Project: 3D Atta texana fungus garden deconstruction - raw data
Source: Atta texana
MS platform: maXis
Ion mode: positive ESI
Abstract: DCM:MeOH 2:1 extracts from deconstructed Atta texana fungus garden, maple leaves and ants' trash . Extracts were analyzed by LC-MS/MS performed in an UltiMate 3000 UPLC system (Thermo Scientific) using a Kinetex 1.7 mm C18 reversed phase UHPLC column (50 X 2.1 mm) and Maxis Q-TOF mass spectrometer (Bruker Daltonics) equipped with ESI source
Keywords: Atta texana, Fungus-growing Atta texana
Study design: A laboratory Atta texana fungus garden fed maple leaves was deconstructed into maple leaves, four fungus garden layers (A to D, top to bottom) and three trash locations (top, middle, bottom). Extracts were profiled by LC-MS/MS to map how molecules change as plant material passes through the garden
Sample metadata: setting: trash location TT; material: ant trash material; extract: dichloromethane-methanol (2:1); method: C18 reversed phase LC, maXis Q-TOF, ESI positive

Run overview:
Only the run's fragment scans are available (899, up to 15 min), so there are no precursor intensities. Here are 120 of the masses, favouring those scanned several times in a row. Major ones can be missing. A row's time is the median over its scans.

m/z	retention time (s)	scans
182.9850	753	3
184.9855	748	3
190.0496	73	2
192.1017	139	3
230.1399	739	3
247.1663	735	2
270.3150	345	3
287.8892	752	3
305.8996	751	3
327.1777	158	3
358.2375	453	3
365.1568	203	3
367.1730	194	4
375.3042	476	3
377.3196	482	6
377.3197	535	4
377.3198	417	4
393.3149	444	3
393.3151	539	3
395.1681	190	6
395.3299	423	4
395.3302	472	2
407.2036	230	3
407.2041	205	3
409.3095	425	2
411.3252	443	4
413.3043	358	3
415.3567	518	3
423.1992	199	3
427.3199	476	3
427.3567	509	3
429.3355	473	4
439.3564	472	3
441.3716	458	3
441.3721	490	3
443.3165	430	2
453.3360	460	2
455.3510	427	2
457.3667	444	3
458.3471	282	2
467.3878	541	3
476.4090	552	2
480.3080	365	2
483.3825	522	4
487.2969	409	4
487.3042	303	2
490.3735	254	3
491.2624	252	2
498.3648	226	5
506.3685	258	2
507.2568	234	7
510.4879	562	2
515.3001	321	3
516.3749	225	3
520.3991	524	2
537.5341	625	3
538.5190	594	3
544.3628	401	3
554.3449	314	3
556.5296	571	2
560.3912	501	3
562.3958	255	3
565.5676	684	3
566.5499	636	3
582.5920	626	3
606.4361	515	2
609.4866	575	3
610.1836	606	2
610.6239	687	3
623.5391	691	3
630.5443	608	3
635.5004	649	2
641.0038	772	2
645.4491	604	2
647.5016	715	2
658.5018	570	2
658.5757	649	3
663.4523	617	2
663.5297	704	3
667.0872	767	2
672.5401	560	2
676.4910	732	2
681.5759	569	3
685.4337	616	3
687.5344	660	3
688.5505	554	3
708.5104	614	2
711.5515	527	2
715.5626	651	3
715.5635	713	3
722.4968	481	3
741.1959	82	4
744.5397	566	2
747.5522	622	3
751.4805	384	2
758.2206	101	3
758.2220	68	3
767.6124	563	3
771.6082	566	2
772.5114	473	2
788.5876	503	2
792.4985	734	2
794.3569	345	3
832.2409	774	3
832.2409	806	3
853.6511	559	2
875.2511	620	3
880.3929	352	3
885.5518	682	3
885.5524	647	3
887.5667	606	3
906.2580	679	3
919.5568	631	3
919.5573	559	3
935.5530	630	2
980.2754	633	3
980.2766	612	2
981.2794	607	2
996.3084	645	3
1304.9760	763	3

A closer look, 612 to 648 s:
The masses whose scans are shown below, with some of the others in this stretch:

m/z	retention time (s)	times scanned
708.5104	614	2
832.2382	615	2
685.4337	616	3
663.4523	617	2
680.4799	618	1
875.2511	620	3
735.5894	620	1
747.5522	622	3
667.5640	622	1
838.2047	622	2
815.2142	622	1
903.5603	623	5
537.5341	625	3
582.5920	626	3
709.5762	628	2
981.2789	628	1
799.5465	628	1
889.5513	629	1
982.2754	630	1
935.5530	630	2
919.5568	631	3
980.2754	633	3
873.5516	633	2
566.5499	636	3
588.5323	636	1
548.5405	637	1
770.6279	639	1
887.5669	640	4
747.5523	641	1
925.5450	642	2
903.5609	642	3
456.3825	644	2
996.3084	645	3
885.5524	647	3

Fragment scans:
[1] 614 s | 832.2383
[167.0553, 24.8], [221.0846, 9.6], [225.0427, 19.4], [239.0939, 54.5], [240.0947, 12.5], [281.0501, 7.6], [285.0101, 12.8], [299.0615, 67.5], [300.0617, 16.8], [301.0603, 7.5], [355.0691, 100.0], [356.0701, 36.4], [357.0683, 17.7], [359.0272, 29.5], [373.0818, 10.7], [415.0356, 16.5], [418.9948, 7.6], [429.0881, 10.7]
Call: Likely siloxane background ion.

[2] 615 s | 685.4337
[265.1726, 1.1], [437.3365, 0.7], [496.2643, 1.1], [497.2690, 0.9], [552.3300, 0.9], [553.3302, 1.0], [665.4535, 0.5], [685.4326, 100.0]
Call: Tentative composition C42H63NaO4P+. This ion alone may not settle the call.

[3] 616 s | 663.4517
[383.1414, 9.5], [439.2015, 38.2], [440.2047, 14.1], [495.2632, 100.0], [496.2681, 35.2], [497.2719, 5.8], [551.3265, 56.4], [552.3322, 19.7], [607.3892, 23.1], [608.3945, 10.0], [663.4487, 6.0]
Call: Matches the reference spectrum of Tris(2,4-di-tert-butylphenyl)phosphate. Formula C42H63O4P, ion [M+H]+, structure CC(C)(C)c1ccc(OP(=O)(Oc2ccc(C(C)(C)C)cc2C(C)(C)C)Oc2ccc(C(C)(C)C)cc2C(C)(C)C)c(C(C)(C)C)c1. No standard was run, so an isomer is possible.
Peak assignments: 383.1414: C22H24O4P+; 439.2015: C26H32O4P+; 495.2632: C30H40O4P+; 551.3265: C34H48O4P+; 607.3892: C38H56O4P+ (C4H8 lost); 663.4487: precursor

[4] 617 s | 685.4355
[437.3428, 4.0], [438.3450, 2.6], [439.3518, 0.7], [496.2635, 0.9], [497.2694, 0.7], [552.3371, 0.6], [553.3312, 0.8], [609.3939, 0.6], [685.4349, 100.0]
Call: Elutes with scan 3, and the two masses fit one molecule, C42H63O4P, as [M+H]+ there and [M+Na]+ here. The ion is then C42H63NaO4P+.

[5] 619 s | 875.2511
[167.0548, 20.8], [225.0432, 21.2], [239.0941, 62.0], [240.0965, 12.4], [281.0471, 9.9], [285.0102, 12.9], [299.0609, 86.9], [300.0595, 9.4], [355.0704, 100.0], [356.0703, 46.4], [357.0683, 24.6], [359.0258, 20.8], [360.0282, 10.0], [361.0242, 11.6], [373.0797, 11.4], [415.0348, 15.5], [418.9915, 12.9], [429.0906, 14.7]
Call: Likely siloxane background ion.

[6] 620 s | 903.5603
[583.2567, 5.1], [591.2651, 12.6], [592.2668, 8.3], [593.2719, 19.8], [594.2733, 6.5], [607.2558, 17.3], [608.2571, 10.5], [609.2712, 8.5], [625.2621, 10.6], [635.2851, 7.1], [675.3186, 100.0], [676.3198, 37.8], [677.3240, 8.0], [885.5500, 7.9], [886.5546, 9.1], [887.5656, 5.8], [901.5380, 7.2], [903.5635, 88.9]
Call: Tentative composition C55H75N4O7+. This scan alone may not settle the call.
Peak assignments: 583.2567: C33H35N4O6+; 592.2668: C37H38NO6+; 607.2558: C35H35N4O6+; 609.2712: C35H37N4O6+; 625.2621: C35H37N4O7+; 635.2851: C37H39N4O6+; 675.3186: C40H43N4O6+; 885.5500: C55H73N4O6+ (H2O lost); 903.5635: precursor

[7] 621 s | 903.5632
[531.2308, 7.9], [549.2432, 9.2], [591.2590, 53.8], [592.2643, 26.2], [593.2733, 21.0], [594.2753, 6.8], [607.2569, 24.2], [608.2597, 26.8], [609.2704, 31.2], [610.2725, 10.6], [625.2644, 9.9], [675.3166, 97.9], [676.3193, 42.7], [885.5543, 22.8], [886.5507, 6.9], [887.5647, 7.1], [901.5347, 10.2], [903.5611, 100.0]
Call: Likely formula C55H74N4O7 ([M+H]+, ion C55H75N4O7+). This scan alone may not settle the call.
Peak assignments: 591.2590: C35H35N4O5+; 593.2733: C35H37N4O5+; 607.2569: C35H35N4O6+; 608.2597: C35H36N4O6+•; 609.2704: C35H37N4O6+; 625.2644: C35H37N4O7+; 675.3166: C40H43N4O6+; 885.5543: C55H73N4O6+ (H2O lost); 903.5611: precursor

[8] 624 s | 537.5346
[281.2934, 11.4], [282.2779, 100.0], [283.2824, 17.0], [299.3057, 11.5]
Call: Tentatively N-[2-(hexadecanoylamino)ethyl]hexadecanamide, CCCCCCCCCCCCCCCC(=O)NCCNC(=O)CCCCCCCCCCCCCCC or a related isomer (C34H68N2O2, [M+H]+).
Peak assignments: 281.2934: C18H37N2+; 282.2779: C18H36NO+; 299.3057: C18H39N2O+

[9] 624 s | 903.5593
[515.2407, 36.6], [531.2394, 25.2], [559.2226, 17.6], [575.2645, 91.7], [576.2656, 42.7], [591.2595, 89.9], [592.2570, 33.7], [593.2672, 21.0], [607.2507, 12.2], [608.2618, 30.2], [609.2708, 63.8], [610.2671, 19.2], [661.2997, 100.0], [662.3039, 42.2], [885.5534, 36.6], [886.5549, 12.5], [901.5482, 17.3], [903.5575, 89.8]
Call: Likely formula C55H74N4O7 ([M+H]+, ion C55H75N4O7+). This scan alone may not settle the call.
Peak assignments: 515.2407: C32H35O6+; 559.2226: C35H31N2O5+; 575.2645: C35H35N4O4+; 591.2595: C35H35N4O5+; 592.2570: C36H36N2O6+•; 593.2672: C36H37N2O6+; 608.2618: C37H38NO7+; 609.2708: C35H37N4O6+; 610.2671: C36H38N2O7+•; 661.2997: C39H41N4O6+; 885.5534: C55H73N4O6+ (H2O lost); 903.5575: precursor

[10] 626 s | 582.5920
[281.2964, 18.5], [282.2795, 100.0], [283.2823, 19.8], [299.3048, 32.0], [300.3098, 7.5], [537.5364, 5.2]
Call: [M+NH4]+ of C36H72N2O2; probably N-[2-(hexadecanoylamino)ethyl]octadecanamide, CCCCCCCCCCCCCCCCCC(=O)NCCNC(=O)CCCCCCCCCCCCCCC or a near isomer.
Peak assignments: 282.2795: C18H36NO+; 299.3048: C18H39N2O+; 537.5364: C34H69N2O2+ (C2H7N lost)

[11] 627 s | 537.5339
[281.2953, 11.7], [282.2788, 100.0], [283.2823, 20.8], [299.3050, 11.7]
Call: Tentatively N-[2-(hexadecanoylamino)ethyl]hexadecanamide, CCCCCCCCCCCCCCCC(=O)NCCNC(=O)CCCCCCCCCCCCCCC or a related isomer (C34H68N2O2, [M+H]+). Likely class: Fatty Acyls.
Peak assignments: 281.2953: C18H37N2+; 282.2788: C18H36NO+; 299.3050: C18H39N2O+

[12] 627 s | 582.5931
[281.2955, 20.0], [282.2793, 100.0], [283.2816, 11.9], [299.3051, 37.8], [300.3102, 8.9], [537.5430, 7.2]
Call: [M+NH4]+ of C36H72N2O2; probably N-[2-(hexadecanoylamino)ethyl]octadecanamide, CCCCCCCCCCCCCCCCCC(=O)NCCNC(=O)CCCCCCCCCCCCCCC or a near isomer.
Peak assignments: 281.2955: C18H37N2+; 282.2793: C18H36NO+; 299.3051: C18H39N2O+

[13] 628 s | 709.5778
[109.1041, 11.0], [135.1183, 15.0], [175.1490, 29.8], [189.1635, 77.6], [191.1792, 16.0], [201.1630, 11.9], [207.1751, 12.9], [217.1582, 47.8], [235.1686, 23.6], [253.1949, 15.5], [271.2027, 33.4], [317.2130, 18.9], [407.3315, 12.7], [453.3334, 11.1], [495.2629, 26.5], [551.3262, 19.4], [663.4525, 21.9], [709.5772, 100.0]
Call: Tentative composition C46H77O5+. This scan alone may not settle the call.
Structure candidates for C46H76O5 [M+H]+, most likely first: C=C(C)C12CC(OC(=O)CCCCCCCCCCCCCCC)C3(CCC4(C)C(CCC5C6(C)CCC(O)C(C)(C)C6CCC54C)C13)C(=O)O2 0.16; none of these 0.84
Peak assignments: 189.1635: C14H21+; 191.1792: C14H23+; 201.1630: C15H21+; 207.1751: C14H23O+; 217.1582: C15H21O+; 235.1686: C15H23O2+; 253.1949: C19H25+; 407.3315: C29H43O+; 709.5772: precursor

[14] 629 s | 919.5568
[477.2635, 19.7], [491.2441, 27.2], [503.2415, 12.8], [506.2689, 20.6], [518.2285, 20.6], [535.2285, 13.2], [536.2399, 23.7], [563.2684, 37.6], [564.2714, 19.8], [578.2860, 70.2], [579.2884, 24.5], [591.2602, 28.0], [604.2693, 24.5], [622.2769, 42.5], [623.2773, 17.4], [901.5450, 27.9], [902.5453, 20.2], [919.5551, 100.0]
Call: Tentative composition C55H75N4O8+. This ion alone may not settle the call.
Peak assignments: 506.2689: C34H36NO3+; 518.2285: C29H32N3O6+; 535.2285: C29H33N3O7+•; 563.2684: C36H37NO5+•; 578.2860: C32H40N3O7+; 591.2602: C35H35N4O5+; 604.2693: C38H38NO6+; 622.2769: C38H40NO7+; 901.5450: C55H73N4O7+ (H2O lost); 919.5551: precursor

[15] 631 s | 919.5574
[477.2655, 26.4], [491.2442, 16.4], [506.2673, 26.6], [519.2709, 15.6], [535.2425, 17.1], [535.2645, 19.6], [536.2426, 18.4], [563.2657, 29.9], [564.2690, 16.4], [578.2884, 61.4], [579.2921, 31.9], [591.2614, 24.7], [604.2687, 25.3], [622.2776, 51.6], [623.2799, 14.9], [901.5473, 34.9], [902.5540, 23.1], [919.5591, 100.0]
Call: Tentative composition C55H75N4O8+. This ion alone may not settle the call.
Peak assignments: 506.2673: C34H36NO3+; 519.2709: C27H39N2O8+; 535.2425: C30H35N2O7+; 535.2645: C30H37N3O6+•; 536.2426: C34H34NO5+; 564.2690: C31H38N3O7+; 579.2921: C34H43O8+; 591.2614: C35H35N4O5+; 604.2687: C38H38NO6+; 622.2776: C38H40NO7+; 901.5473: C55H73N4O7+ (H2O lost); 902.5540: C55H74N4O7+•; 919.5591: precursor

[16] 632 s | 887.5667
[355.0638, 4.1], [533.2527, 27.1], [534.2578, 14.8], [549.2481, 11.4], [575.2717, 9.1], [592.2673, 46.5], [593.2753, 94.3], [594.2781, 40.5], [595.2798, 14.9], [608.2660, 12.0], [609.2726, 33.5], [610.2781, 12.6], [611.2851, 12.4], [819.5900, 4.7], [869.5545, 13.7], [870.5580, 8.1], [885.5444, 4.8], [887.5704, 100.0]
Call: Likely formula C55H74N4O6 ([M+H]+, ion C55H75N4O6+). This scan alone may not settle the call.
Structure candidates for C55H74N4O6 [M+H]+, most likely first: Bacteriochlorophyll B, CC=C1c2cc3[nH]c4c(c3C)C(=O)C(C(=O)OC)c4c3nc(cc4[nH]c(cc(n2)C1C)c(C(C)=O)c4C)C(C)C3CCC(=O)OCC=C(C)CCCC(C)CCCC(C)CCCC(C)C 0.12; C=Cc1c(=CO)c2cc3nc(c4c5nc(cc6[nH]c(cc1[nH]2)c(C)c6CC)=C(C)C5=C(O)C4C(=O)OC)C(CCC(=O)OCC=C(C)CCCC(C)CCCC(C)CCCC(C)C)C3C 0.03; C=Cc1c2[nH]c(c1C)C=C1NC(=C3c4[nH]c(c(C)c4C(=O)C3C(=O)OC)C=c3[nH]c(c(C=O)c3CC)=C2)C(CCC(=O)OCC=C(C)CCCC(C)CCCC(C)CCCC(C)C)C1C 0.03; none of these 0.82
Peak assignments: 533.2527: C33H33N4O3+; 534.2578: C30H36N3O6+; 549.2481: C33H33N4O4+; 592.2673: C37H38NO6+; 593.2753: C35H37N4O5+; 609.2726: C35H37N4O6+; 611.2851: C35H39N4O6+; 869.5545: C55H73N4O5+ (H2O lost); 887.5704: precursor

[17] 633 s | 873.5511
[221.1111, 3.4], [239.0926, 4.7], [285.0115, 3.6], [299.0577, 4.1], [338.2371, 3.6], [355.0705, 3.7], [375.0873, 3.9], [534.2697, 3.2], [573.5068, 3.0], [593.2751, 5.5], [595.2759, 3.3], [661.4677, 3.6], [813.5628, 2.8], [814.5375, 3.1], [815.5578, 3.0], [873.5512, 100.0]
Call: Likely siloxane background ion. This scan alone may not settle the call.

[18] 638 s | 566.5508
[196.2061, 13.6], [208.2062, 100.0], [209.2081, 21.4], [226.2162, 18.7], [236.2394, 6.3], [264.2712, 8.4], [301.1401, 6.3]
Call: Likely formula C36H71NO3 ([M+H]+, ion C36H72NO3+). Likely class: Sphingolipids. This scan alone may not settle the call.
Peak assignments: 196.2061: C13H26N+; 208.2062: C14H26N+; 226.2162: C14H28NO+

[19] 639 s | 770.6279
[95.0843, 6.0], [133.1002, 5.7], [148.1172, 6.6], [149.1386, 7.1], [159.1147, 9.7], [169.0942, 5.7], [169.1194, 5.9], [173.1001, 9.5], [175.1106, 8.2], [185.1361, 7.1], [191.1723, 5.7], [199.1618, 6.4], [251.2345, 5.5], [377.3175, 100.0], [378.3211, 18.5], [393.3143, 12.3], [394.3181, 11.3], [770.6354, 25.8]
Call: Tentative composition C48H84NO6+.

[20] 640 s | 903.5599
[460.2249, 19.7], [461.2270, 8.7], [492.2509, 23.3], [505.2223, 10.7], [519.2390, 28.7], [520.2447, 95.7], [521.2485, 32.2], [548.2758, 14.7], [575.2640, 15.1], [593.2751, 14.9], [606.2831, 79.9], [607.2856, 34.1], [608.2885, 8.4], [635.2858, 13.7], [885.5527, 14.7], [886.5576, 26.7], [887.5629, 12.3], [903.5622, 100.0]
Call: Likely formula C55H74N4O7 ([M+H]+, ion C55H75N4O7+). This scan alone may not settle the call.
Peak assignments: 520.2447: C29H34N3O6+; 548.2758: C31H38N3O6+; 575.2640: C35H35N4O4+; 593.2751: C35H37N4O5+; 606.2831: C38H40NO6+; 635.2858: C37H39N4O6+; 885.5527: C55H73N4O6+ (H2O lost); 886.5576: C55H74N4O6+•; 903.5622: precursor

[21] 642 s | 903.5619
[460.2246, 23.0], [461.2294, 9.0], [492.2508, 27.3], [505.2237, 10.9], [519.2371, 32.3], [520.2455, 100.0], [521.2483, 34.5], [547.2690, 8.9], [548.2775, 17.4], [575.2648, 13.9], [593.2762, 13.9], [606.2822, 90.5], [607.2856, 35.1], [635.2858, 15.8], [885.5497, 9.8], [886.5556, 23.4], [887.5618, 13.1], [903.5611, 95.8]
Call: Likely formula C55H74N4O7 ([M+H]+, ion C55H75N4O7+). This scan alone may not settle the call.
Peak assignments: 575.2648: C35H35N4O4+; 593.2762: C35H37N4O5+; 606.2822: C38H40NO6+; 635.2858: C37H39N4O6+; 885.5497: C55H73N4O6+ (H2O lost); 886.5556: C55H74N4O6+•; 903.5611: precursor

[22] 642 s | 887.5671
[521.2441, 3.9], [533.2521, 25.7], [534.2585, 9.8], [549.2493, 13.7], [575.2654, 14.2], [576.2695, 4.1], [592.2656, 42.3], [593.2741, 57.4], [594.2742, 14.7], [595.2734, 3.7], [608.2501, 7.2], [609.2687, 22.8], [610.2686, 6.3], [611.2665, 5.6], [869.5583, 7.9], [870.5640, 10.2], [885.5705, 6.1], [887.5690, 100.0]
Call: Likely formula C55H74N4O6 ([M+H]+, ion C55H75N4O6+). This scan alone may not settle the call.
Structure candidates for C55H74N4O6 [M+H]+, most likely first: Bacteriochlorophyll B, CC=C1c2cc3[nH]c4c(c3C)C(=O)C(C(=O)OC)c4c3nc(cc4[nH]c(cc(n2)C1C)c(C(C)=O)c4C)C(C)C3CCC(=O)OCC=C(C)CCCC(C)CCCC(C)CCCC(C)C 0.12; C=Cc1c(=CO)c2cc3nc(c4c5nc(cc6[nH]c(cc1[nH]2)c(C)c6CC)=C(C)C5=C(O)C4C(=O)OC)C(CCC(=O)OCC=C(C)CCCC(C)CCCC(C)CCCC(C)C)C3C 0.03; C=Cc1c2[nH]c(c1C)C=C1NC(=C3c4[nH]c(c(C)c4C(=O)C3C(=O)OC)C=c3[nH]c(c(C=O)c3CC)=C2)C(CCC(=O)OCC=C(C)CCCC(C)CCCC(C)CCCC(C)C)C1C 0.03; none of these 0.82
Peak assignments: 521.2441: C33H33N2O4+; 549.2493: C33H33N4O4+; 575.2654: C35H35N4O4+; 592.2656: C35H36N4O5+•; 593.2741: C35H37N4O5+; 594.2742: C36H38N2O6+•; 609.2687: C35H37N4O6+; 869.5583: C55H73N4O5+ (H2O lost); 870.5640: C55H74N4O5+•; 887.5690: precursor

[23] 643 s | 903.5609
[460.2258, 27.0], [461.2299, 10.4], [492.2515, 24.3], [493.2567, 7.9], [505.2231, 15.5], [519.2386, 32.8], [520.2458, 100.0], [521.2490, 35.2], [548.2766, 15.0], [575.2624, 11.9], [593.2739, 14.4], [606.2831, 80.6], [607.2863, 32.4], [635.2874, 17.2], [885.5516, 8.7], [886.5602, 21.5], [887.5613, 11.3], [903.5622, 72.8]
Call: Likely formula C55H74N4O7 ([M+H]+, ion C55H75N4O7+). This scan alone may not settle the call.
Peak assignments: 460.2258: C32H30NO2+; 593.2739: C35H37N4O5+; 606.2831: C38H40NO6+; 635.2874: C37H39N4O6+; 885.5516: C55H73N4O6+ (H2O lost); 886.5602: C55H74N4O6+•; 903.5622: precursor

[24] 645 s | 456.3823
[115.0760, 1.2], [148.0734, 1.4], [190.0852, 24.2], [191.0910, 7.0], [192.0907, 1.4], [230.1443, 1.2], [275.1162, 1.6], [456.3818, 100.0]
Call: Ranked ion formulas (unconfirmed): C30H50NO2+, score 0.59. The first would be C30H49NO2 as [M+H]+. Assuming C30H50NO2+: fragments: 190.0852 C11H12NO2+, 115.0760 C6H11O2+. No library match.

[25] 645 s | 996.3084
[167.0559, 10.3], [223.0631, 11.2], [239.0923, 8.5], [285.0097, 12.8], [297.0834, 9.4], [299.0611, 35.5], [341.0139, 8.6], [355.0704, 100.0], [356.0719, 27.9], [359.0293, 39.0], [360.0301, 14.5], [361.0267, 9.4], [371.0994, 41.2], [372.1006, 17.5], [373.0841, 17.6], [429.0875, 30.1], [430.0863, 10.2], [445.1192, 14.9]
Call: Likely siloxane background ion.

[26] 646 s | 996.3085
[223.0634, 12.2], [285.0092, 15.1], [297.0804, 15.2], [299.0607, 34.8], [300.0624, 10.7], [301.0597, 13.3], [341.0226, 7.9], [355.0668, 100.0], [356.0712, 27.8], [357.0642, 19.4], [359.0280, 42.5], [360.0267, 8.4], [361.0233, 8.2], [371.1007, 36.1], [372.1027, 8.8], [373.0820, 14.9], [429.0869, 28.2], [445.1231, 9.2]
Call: Likely siloxane background ion.

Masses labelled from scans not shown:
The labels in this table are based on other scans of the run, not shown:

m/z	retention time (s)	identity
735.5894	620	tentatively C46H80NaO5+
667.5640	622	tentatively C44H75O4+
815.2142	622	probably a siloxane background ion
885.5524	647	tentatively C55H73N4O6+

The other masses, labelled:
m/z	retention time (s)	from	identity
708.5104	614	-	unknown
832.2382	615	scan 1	probably a siloxane background ion
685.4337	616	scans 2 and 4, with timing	probably [M+Na]+ of the molecule that gives 663.4523 (putatively Tris(2,4-di-tert-butylphenyl)phosphate), usually a lab contaminant
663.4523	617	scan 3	putatively Tris(2,4-di-tert-butylphenyl)phosphate, C42H63O4P [M+H]+, usually a lab contaminant
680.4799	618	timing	probably [M+NH4]+ of the molecule that gives 663.4523 (putatively Tris(2,4-di-tert-butylphenyl)phosphate), usually a lab contaminant
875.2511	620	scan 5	probably a siloxane background ion
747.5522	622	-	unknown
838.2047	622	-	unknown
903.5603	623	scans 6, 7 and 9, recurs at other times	probably C55H74N4O7 [M+H]+ (perhaps background, or a peak's tail)
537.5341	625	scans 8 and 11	tentatively N-[2-(hexadecanoylamino)ethyl]hexadecanamide or an isomer, C34H68N2O2 [M+H]+, usually a lab contaminant
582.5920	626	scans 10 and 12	likely N-[2-(hexadecanoylamino)ethyl]octadecanamide or an isomer, C36H72N2O2 [M+NH4]+, usually a lab contaminant
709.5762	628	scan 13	tentatively C46H77O5+
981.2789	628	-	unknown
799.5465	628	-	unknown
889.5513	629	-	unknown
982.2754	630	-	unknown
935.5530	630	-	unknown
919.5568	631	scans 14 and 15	tentatively C55H75N4O8+
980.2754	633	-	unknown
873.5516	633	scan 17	probably a siloxane background ion
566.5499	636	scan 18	probably C36H71NO3 [M+H]+
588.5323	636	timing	probably [M+Na]+ of the molecule that gives 566.5499 (C36H71NO3)
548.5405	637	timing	probably [M+H-H2O]+ of the molecule that gives 566.5499 (C36H71NO3)
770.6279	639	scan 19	tentatively C48H84NO6+
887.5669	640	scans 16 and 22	probably C55H74N4O6 [M+H]+
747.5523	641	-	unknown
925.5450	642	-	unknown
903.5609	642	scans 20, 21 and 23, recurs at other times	probably C55H74N4O7 [M+H]+ (perhaps background, or a peak's tail)
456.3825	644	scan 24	unknown
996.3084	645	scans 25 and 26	probably a siloxane background ion

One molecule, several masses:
- At 617 s, 3 masses probably come from one molecule, putatively Tris(2,4-di-tert-butylphenyl)phosphate (C42H63O4P), usually a lab contaminant: 663.4523 [M+H]+, 685.4337 [M+Na]+ and 680.4799 [M+NH4]+.
- At 636 s, 3 masses probably come from one molecule, C36H71NO3: 566.5499 [M+H]+, 588.5323 [M+Na]+ and 548.5405 [M+H-H2O]+.